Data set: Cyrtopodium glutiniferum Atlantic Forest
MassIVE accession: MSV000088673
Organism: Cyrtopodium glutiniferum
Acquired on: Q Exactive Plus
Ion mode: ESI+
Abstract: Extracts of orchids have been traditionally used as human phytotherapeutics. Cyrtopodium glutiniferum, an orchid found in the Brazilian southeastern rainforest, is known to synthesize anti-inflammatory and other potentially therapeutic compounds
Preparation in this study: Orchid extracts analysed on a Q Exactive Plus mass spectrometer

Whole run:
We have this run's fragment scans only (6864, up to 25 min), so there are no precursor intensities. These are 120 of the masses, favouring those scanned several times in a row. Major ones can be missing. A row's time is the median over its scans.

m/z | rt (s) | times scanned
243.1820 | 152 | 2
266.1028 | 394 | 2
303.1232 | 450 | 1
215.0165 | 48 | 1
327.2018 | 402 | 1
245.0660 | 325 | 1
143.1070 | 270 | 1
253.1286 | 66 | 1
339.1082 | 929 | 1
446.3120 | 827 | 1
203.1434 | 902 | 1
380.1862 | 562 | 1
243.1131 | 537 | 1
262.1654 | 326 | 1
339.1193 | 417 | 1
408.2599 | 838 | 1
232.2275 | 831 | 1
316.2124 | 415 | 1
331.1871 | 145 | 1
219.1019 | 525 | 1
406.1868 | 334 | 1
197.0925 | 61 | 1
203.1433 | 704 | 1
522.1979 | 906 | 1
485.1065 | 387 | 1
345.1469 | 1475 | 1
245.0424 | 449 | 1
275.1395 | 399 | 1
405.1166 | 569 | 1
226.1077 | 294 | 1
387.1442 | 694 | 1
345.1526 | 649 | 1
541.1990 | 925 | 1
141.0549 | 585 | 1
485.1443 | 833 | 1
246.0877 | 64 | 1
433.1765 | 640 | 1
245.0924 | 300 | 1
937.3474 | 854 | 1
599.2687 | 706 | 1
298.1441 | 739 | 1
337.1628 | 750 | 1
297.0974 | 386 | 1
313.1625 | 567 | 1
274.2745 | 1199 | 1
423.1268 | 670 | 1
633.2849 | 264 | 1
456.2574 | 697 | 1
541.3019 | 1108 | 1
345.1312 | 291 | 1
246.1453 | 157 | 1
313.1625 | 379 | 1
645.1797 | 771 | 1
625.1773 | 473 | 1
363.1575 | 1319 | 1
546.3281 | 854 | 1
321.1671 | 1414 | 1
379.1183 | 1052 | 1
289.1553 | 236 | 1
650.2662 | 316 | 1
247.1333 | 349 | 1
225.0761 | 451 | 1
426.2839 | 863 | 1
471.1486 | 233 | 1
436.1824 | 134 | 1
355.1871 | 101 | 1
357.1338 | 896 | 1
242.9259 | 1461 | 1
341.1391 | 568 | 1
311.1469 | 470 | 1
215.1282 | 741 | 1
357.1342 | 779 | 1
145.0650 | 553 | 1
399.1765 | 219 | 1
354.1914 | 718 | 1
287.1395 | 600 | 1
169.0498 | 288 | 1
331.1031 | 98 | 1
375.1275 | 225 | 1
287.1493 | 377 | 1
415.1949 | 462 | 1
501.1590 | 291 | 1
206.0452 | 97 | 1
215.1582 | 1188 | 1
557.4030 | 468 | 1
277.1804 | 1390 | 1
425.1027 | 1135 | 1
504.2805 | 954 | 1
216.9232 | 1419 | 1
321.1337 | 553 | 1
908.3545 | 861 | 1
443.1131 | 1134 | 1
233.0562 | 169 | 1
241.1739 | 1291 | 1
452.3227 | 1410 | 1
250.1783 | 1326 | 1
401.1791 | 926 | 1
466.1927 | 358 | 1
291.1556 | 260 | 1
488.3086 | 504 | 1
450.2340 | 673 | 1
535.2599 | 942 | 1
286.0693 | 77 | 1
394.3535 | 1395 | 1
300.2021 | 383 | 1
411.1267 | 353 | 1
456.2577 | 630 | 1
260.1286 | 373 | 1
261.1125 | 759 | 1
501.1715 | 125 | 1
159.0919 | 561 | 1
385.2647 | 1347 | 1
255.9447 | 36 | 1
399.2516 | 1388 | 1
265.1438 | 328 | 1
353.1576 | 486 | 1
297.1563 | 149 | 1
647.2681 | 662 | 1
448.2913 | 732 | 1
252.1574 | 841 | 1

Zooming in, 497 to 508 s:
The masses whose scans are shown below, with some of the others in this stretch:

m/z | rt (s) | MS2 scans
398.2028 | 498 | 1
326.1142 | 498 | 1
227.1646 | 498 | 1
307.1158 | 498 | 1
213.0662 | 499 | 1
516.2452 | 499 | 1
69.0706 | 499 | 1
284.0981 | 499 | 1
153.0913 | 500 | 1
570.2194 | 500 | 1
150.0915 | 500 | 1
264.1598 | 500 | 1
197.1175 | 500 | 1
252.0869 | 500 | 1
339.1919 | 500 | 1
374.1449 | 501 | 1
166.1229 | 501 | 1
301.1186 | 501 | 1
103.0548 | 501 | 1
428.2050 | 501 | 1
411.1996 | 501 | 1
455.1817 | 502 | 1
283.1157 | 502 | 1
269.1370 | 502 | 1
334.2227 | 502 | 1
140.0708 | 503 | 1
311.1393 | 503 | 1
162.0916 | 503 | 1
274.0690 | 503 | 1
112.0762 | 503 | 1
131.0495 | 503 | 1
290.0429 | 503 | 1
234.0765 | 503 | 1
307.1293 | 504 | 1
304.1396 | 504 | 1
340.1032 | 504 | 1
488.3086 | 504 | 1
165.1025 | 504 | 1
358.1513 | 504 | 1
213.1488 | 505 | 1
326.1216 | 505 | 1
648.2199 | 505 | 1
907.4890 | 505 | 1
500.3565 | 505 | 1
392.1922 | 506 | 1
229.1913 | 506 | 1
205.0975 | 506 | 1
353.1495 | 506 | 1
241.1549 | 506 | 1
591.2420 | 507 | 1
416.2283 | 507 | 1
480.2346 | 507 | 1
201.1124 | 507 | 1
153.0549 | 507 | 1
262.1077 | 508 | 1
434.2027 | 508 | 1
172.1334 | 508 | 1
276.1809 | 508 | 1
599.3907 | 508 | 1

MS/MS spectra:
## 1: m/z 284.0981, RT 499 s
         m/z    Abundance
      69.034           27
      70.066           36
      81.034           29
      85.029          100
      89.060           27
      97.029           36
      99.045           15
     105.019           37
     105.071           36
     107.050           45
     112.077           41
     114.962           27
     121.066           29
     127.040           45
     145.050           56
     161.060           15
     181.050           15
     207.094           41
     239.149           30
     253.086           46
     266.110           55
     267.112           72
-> Ion formula C9H18NO9+; adduct and structure open. A better scan would help confirm this.
Fragment ions:
69.034 C4H5O+
81.034 C5H5O+
85.029 C4H5O2+ (C5H13NO7 lost)
89.060 C4H9O2+ (C5H9NO7 lost)
97.029 C5H5O2+
99.045 C5H7O2+ (C4H11NO7 lost)
105.019 C3H5O4+ (C6H13NO5 lost)
105.071 C8H9+
107.050 C7H7O+
121.066 C8H9O+
127.040 C6H7O3+
145.050 C6H9O4+ (C3H9NO5 lost)

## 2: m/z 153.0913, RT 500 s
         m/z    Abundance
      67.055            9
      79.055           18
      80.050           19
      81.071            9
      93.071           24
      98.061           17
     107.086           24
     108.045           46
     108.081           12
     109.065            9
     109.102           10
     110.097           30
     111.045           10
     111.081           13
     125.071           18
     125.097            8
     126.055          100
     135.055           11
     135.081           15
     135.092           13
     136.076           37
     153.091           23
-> Ion C9H13O2+, likely [M+H]+ of C9H12O2; structure open. Much of the strong signal is not assigned to this ion.

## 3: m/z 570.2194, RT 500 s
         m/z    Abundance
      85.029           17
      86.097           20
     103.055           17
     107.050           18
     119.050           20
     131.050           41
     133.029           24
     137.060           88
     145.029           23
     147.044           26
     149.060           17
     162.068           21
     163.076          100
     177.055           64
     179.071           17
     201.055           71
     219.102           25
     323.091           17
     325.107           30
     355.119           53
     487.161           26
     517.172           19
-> Ion formula C26H36NO13+; adduct and structure open.
Fragment ions:
85.029 C4H5O2+
103.055 C8H7+
107.050 C7H7O+
119.050 C8H7O+
131.050 C9H7O+
133.029 C8H5O2+
137.060 C8H9O2+
145.029 C9H5O2+
147.044 C9H7O2+
149.060 C9H9O2+
162.068 C10H10O2+•
163.076 C10H11O2+
177.055 C10H9O3+
179.071 C10H11O3+
201.055 C12H9O3+
219.102 C13H15O3+
517.172 C26H29O11+ (2 H2O + NH3 lost)

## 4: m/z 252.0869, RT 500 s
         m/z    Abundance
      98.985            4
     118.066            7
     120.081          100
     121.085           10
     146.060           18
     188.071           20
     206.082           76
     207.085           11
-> Ion formula C12H14NO5+; adduct and structure open.
Fragment ions:
118.066 C8H8N+ (C4H6O5 lost)
120.081 C8H10N+ (C4H4O5 lost)
146.060 C9H8NO+ (C3H6O4 lost)
188.071 C11H10NO2+ (CH2O2 + H2O lost)
206.082 C11H12NO3+ (CH2O2 lost)

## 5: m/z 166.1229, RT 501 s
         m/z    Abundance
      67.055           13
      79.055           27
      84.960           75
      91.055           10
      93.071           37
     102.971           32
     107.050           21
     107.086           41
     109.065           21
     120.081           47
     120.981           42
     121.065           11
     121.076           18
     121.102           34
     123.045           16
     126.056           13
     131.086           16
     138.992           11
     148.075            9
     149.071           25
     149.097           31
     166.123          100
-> Ion formula C10H16NO+; adduct and structure open.
Fragment ions:
67.055 C5H7+ (C5H9NO lost)
79.055 C6H7+ (C4H9NO lost)
91.055 C7H7+ (C3H9NO lost)
93.071 C7H9+ (C3H7NO lost)
107.050 C7H7O+ (C3H9N lost)
107.086 C8H11+ (C2H5NO lost)
109.065 C7H9O+ (C3H7N lost)
120.081 C8H10N+ (C2H6O lost)
121.065 C8H9O+ (C2H7N lost)
121.102 C9H13+ (CH3NO lost)
131.086 C10H11+ (H2O + NH3 lost)
149.097 C10H13O+ (NH3 lost)
166.123 C10H16NO+ precursor

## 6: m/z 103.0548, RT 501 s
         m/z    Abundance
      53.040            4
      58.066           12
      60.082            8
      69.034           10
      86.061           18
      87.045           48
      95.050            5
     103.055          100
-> Ion formula C8H7+; adduct and structure open. Possibly formed in the source.

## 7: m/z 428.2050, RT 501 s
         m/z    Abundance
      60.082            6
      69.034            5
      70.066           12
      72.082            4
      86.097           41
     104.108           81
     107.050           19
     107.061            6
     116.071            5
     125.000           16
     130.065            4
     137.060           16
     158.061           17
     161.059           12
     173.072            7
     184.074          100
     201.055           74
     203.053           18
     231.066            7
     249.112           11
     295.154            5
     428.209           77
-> Low-mass fragments fit 158.061 C10H8NO+, 107.061 C6H7N2+, 107.050 C7H7O+, 104.108 C5H14NO+, 86.097 C5H12N+, 70.066 C4H8N+. Commonly read as 104.108 (choline), though other structures fit. No confident formula. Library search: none.

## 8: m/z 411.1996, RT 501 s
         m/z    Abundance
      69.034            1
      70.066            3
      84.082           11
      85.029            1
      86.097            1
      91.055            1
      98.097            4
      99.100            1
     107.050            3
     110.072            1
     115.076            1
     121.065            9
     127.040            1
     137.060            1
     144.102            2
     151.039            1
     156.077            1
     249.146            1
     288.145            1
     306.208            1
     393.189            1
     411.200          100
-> Low-mass fragments fit 156.077 C6H10N3O2+, 127.040 C6H7O3+, 121.065 C8H9O+, 115.076 C6H11O2+, 110.072 C5H8N3+, 107.050 C7H7O+, 98.097 C6H12N+, 91.055 C7H7+, 86.097 C5H12N+, 85.029 C4H5O2+, 84.082 C5H10N+, 70.066 C4H8N+, 69.034 C4H5O+. Commonly read as 84.082 (lysine or pipecolate immonium), 70.066 (proline immonium), though other structures fit. Ranked ion formulas (unconfirmed): C17H27N6O6+ 0.49. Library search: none.

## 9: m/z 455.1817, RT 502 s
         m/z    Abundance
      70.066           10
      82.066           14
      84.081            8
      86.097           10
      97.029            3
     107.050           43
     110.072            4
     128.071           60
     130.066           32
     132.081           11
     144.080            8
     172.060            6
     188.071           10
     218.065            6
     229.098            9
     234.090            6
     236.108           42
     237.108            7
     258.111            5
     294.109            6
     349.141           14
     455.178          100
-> Low-mass fragments fit 132.081 C9H10N+, 130.066 C9H8N+, 128.071 C6H10NO2+, 110.072 C5H8N3+, 107.050 C7H7O+, 97.029 C5H5O2+, 86.097 C5H12N+, 84.081 C5H10N+, 82.066 C5H8N+. Commonly read as 130.066 (indole methylene), 86.097 (leucine or isoleucine immonium), though other structures fit. No confident formula. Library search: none.

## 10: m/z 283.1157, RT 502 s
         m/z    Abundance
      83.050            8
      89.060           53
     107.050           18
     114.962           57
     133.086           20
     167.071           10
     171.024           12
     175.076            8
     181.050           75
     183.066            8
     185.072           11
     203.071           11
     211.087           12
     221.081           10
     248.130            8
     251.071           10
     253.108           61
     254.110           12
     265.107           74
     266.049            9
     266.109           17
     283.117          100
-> Low-mass fragments fit 133.086 C6H13O3+, 107.050 C7H7O+, 89.060 C4H9O2+, 83.050 C5H7O+. Commonly read as 133.086 (polyethylene glycol unit), 89.060 (polyethylene glycol unit), though other structures fit. No confident formula. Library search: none.

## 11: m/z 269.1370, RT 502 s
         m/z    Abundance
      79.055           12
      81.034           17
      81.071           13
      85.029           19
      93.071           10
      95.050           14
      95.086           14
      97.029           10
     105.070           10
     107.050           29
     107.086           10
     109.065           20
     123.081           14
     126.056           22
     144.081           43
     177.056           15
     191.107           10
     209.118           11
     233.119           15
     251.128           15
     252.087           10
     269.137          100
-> Mass differences fit H2O to 251.128. Low-mass fragments fit 144.081 C10H10N+, 123.081 C8H11O+, 107.086 C8H11+, 105.070 C8H9+, 97.029 C5H5O2+, 95.086 C7H11+, 93.071 C7H9+, 85.029 C4H5O2+, 81.071 C6H9+, 79.055 C6H7+. No confident formula. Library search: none.

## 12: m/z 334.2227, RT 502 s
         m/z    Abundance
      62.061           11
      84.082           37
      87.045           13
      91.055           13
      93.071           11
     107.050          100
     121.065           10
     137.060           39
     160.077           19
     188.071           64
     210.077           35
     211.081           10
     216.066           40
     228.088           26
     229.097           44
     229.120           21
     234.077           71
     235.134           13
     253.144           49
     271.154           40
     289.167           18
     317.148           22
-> Tentative composition C16H32NO6+. This spectrum alone may not be enough to confirm it.

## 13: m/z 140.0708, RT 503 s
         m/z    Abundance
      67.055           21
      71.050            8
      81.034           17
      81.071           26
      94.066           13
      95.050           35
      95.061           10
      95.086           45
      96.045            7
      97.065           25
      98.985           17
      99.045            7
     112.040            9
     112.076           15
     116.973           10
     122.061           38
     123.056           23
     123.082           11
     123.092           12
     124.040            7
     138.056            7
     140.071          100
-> Ion formula C7H10NO2+; adduct and structure open.
Fragment ions:
67.055 C5H7+ (C2H3NO2 lost)
71.050 C4H7O+ (C3H3NO lost)
81.034 C5H5O+ (C2H5NO lost)
81.071 C6H9+ (CHNO2 lost)
94.066 C6H8N+ (CH2O2 lost)
95.050 C6H7O+ (CH3NO lost)
96.045 C5H6NO+ (C2H4O lost)
97.065 C6H9O+ (HNCO lost)
99.045 C5H7O2+ (C2H3N lost)
112.040 C5H6NO2+ (C2H4 lost)
112.076 C6H10NO+ (CO lost)
122.061 C7H8NO+ (H2O lost)
124.040 C6H6NO2+ (CH4 lost)
140.071 C7H10NO2+ precursor

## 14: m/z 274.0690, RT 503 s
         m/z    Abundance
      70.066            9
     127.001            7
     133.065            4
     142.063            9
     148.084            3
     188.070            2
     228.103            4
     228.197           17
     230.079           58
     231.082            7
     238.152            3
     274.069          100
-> Tentative composition C12H13NNaO5+.
Fragment ions:
70.066 C4H8N+
127.001 C3H4NaO4+ (C9H9NO lost)
133.065 C9H9O+ (C3H4NNaO4 lost)
142.063 C8H9NNa+ (C4H4O5 lost)
188.070 C9H11NNaO2+ (C3H2O3 lost)
230.079 C11H13NNaO3+ (CO2 lost)
274.069 C12H13NNaO5+ precursor

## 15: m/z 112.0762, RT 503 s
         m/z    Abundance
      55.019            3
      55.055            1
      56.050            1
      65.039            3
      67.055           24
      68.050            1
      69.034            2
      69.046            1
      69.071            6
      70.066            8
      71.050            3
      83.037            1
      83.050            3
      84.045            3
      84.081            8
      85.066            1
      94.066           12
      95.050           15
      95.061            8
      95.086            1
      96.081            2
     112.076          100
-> Ion formula C6H10NO+; adduct and structure open.
Fragment ions:
55.019 C3H3O+ (C3H7N lost)
55.055 C4H7+ (C2H3NO lost)
56.050 C3H6N+ (C3H4O lost)
65.039 C5H5+ (CH5NO lost)
67.055 C5H7+ (CH3NO lost)
68.050 C4H6N+ (C2H4O lost)
69.034 C4H5O+ (C2H5N lost)
69.071 C5H9+ (HNCO lost)
70.066 C4H8N+ (C2H2O lost)
71.050 C4H7O+ (C2H3N lost)
83.050 C5H7O+ (CH3N lost)
84.045 C4H6NO+ (C2H4 lost)
84.081 C5H10N+ (CO lost)
85.066 C5H9O+ (HCN lost)
94.066 C6H8N+ (H2O lost)
95.050 C6H7O+ (NH3 lost)
112.076 C6H10NO+ precursor
Candidates, with the chance of each:
18% vigabatrin, C=CC(N)CCC(=O)O as [M+H-H2O]+
10% 1,2,3,6-tetrahydroazepin-7-one, O=C1CC=CCCN1 as [M+H]+
7% 4-methyl-2,5-dihydro-1H-pyridin-6-one, CC1=CCNC(=O)C1 as [M+H]+
3% 4-prop-1-en-2-ylazetidin-2-one, C=C(C)C1CC(=O)N1 as [M+H]+
62% none of these

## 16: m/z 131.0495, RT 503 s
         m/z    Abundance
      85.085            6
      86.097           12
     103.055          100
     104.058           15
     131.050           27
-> Mass differences fit CO to 103.055. Low-mass fragments fit 103.055 C8H7+. No confident formula. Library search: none.

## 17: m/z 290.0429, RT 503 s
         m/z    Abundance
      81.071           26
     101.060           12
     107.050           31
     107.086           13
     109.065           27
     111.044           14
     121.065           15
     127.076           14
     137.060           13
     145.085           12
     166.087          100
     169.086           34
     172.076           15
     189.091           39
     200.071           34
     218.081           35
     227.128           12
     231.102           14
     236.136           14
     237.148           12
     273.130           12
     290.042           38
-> Low-mass fragments fit 121.065 C8H9O+, 111.044 C6H7O2+, 109.065 C7H9O+, 107.086 C8H11+, 107.050 C7H7O+, 101.060 C5H9O2+, 81.071 C6H9+. No confident formula. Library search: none.

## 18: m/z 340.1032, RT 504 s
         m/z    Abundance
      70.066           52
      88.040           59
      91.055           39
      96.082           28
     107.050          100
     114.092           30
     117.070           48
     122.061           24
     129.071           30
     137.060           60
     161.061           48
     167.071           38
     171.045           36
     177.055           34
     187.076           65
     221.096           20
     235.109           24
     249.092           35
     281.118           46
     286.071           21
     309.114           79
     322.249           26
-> Ion C15H18NO8+, likely [M+H]+ of C15H17NO8; structure open.
Fragment ions:
70.066 C4H8N+
88.040 C3H6NO2+
91.055 C7H7+
96.082 C6H10N+
107.050 C7H7O+
114.092 C6H12NO+
117.070 C9H9+
122.061 C7H8NO+
129.071 C10H9+
137.060 C8H9O2+
161.061 C10H9O2+ (C5H9NO6 lost)
167.071 C9H11O3+ (C6H7NO5 lost)
171.045 C11H7O2+ (C4H11NO6 lost)
177.055 C10H9O3+ (C5H9NO5 lost)
187.076 C12H11O2+ (C3H7NO6 lost)

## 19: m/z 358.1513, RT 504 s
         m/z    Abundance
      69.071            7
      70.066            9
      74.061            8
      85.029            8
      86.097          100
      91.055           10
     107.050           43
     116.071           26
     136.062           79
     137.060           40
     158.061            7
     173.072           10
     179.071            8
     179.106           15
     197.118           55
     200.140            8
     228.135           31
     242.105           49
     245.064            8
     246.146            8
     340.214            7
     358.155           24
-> Low-mass fragments fit 136.062 C5H6N5+, 116.071 C5H10NO2+, 107.050 C7H7O+, 91.055 C7H7+, 86.097 C5H12N+, 85.029 C4H5O2+, 74.061 C3H8NO+, 70.066 C4H8N+. Commonly read as 136.062 (protonated adenine), 86.097 (leucine or isoleucine immonium), though other structures fit. No confident formula. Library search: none.

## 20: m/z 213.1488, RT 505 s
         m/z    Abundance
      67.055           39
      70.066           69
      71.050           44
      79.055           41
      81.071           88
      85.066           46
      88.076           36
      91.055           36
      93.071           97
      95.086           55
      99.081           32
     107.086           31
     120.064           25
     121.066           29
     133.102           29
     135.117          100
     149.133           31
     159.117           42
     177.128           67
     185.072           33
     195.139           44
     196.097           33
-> Mass differences fit H2O to 195.139, 2 H2O to 177.128, 3 H2O to 159.117, CH2O2 + H2O to 149.133. Low-mass fragments fit 149.133 C11H17+, 135.117 C10H15+, 107.086 C8H11+, 99.081 C6H11O+, 95.086 C7H11+, 93.071 C7H9+, 85.066 C5H9O+, 81.071 C6H9+, 79.055 C6H7+. No confident formula. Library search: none.

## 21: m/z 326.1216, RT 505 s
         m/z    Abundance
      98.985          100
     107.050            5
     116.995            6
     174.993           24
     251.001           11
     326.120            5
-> Ion C13H21NNaO7+, likely [M+Na]+ of C13H21NO7; structure open. This ion alone may not settle the call.
Fragment ions:
107.050 C7H7O+
326.120 C13H21NNaO7+ precursor

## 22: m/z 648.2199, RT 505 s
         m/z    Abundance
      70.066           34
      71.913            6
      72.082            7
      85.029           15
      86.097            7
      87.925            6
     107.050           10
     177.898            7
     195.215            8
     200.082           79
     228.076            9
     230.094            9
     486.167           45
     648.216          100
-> Low-mass fragments fit 107.050 C7H7O+, 86.097 C5H12N+, 85.029 C4H5O2+, 70.066 C4H8N+. Commonly read as 70.066 (proline immonium), though other structures fit. No confident formula. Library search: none.

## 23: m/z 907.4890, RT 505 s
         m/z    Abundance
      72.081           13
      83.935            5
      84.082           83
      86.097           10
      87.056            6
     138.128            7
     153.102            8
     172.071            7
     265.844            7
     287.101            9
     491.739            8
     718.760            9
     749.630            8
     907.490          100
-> Low-mass fragments fit 138.128 C9H16N+, 87.056 C3H7N2O+, 86.097 C5H12N+, 84.082 C5H10N+, 72.081 C4H10N+. Commonly read as 84.082 (lysine or pipecolate immonium), though other structures fit. No confident formula. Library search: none.

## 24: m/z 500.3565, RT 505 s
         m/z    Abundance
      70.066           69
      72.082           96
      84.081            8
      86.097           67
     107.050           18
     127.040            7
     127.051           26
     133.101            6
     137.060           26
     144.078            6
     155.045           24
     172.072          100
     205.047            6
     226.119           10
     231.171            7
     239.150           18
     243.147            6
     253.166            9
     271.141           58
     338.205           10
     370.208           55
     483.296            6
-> Low-mass fragments fit 144.078 C5H10N3O2+, 127.051 C5H7N2O2+, 127.040 C6H7O3+, 107.050 C7H7O+, 86.097 C5H12N+, 84.081 C5H10N+, 70.066 C4H8N+. Commonly read as 86.097 (leucine or isoleucine immonium), 70.066 (proline immonium), though other structures fit. No confident formula. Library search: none.

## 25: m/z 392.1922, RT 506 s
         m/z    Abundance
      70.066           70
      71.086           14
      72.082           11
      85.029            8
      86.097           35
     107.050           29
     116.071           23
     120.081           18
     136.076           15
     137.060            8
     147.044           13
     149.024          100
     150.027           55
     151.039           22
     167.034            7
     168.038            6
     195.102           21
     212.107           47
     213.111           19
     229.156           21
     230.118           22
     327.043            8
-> Tentative composition C17H30NO9+. This spectrum alone may not be enough to confirm it.
Fragment ions:
71.086 C5H11+
85.029 C4H5O2+
107.050 C7H7O+
137.060 C8H9O2+
147.044 C9H7O2+
149.024 C8H5O3+
151.039 C8H7O3+
167.034 C8H7O4+
195.102 C11H15O3+ (C6H15NO6 lost)
212.107 C14H14NO+
230.118 C14H16NO2+

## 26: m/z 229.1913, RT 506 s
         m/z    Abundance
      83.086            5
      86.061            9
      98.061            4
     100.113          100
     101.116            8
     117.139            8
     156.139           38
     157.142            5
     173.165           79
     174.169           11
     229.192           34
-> Likely N-[6-(propanoylamino)hexyl]propanamide, CCC(=O)NCCCCCCNC(=O)CC (C12H24N2O2, [M+H]+).
Fragment ions:
83.086 C6H11+ (C6H14N2O2 lost)
86.061 C4H8NO+ from *CNC(=O)CC
98.061 C5H8NO+ (C7H17NO lost)
100.113 C6H14N+ (C6H11NO2 lost)
117.139 C6H17N2+ (C6H8O2 lost)
156.139 C9H18NO+ from *CCCCCCNC(=O)CC
173.165 C9H21N2O+ from *NCCCCCCNC(=O)CC
229.192 C12H25N2O2+ precursor
Candidates for C12H24N2O2 [M+H]+, with the chance of each:
73% N-[6-(propanoylamino)hexyl]propanamide, CCC(=O)NCCCCCCNC(=O)CC
27% none of these

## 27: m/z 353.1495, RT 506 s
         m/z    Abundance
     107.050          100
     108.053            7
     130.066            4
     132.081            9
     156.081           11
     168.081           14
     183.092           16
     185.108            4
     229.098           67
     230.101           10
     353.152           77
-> Ranked ion formulas (unconfirmed): C12H25N4O6S+ 0.70; C20H21N2O4+ 0.20. If right, neutral C12H24N4O6S, [M+H]+. Assuming C12H25N4O6S+: assigned ions: 229.098 C5H17N4O4S+, 185.108 C12H13N2+, 156.081 C11H10N+, 132.081 C9H10N+, 130.066 C9H8N+, 107.050 C7H7O+. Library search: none.

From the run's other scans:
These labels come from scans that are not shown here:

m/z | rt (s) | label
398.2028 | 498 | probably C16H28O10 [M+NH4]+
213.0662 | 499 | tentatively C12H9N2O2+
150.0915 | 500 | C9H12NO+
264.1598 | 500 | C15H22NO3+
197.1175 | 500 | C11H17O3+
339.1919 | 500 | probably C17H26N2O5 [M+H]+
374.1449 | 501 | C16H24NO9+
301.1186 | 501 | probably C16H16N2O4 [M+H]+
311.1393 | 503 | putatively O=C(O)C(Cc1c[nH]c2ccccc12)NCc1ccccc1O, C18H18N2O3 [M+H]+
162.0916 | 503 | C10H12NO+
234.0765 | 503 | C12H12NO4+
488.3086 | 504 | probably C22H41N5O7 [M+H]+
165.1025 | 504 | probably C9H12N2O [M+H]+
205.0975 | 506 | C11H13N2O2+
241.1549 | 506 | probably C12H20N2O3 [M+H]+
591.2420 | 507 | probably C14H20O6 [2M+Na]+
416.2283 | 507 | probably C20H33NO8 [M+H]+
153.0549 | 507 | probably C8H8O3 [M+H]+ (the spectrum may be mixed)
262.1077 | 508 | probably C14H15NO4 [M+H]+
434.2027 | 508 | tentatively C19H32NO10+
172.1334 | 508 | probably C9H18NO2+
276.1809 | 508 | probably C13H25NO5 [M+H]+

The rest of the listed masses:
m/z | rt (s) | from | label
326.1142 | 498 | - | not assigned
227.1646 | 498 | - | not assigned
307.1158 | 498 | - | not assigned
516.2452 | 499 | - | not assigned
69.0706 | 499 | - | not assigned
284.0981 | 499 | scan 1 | probably C9H18NO9+
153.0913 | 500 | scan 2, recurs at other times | probably C9H12O2 [M+H]+ (the spectrum may be mixed) (perhaps background, or a peak's tail)
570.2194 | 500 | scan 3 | C26H36NO13+
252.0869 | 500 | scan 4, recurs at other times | C12H14NO5+ (perhaps background, or a peak's tail)
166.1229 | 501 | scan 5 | C10H16NO+
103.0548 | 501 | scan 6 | probably C8H7+
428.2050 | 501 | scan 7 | not assigned
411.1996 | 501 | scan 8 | not assigned
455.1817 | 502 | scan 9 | not assigned
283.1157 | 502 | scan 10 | not assigned
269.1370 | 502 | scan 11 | not assigned
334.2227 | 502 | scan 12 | tentatively C16H32NO6+
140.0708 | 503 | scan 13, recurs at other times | C7H10NO2+ (perhaps background, or a peak's tail)
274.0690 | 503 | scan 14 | tentatively C12H13NNaO5+
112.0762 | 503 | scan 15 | C6H10NO+
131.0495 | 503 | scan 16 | not assigned
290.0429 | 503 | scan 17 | not assigned
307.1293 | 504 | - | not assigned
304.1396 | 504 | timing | probably [M+H]+ of the molecule that gives 326.1216 (C13H21NO7)
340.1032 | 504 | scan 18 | probably C15H17NO8 [M+H]+
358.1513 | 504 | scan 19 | not assigned
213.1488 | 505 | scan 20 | not assigned
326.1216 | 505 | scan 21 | probably C13H21NO7 [M+Na]+
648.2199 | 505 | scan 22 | not assigned
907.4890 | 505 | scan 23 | not assigned
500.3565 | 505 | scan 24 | not assigned
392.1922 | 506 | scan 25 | tentatively C17H30NO9+
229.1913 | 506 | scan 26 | likely N-[6-(propanoylamino)hexyl]propanamide, C12H24N2O2 [M+H]+
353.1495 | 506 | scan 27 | not assigned
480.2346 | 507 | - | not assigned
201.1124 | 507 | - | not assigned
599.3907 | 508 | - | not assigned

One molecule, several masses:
- At 505 s, 2 masses probably come from one molecule, C13H21NO7: 326.1216 [M+Na]+ and 304.1396 [M+H]+.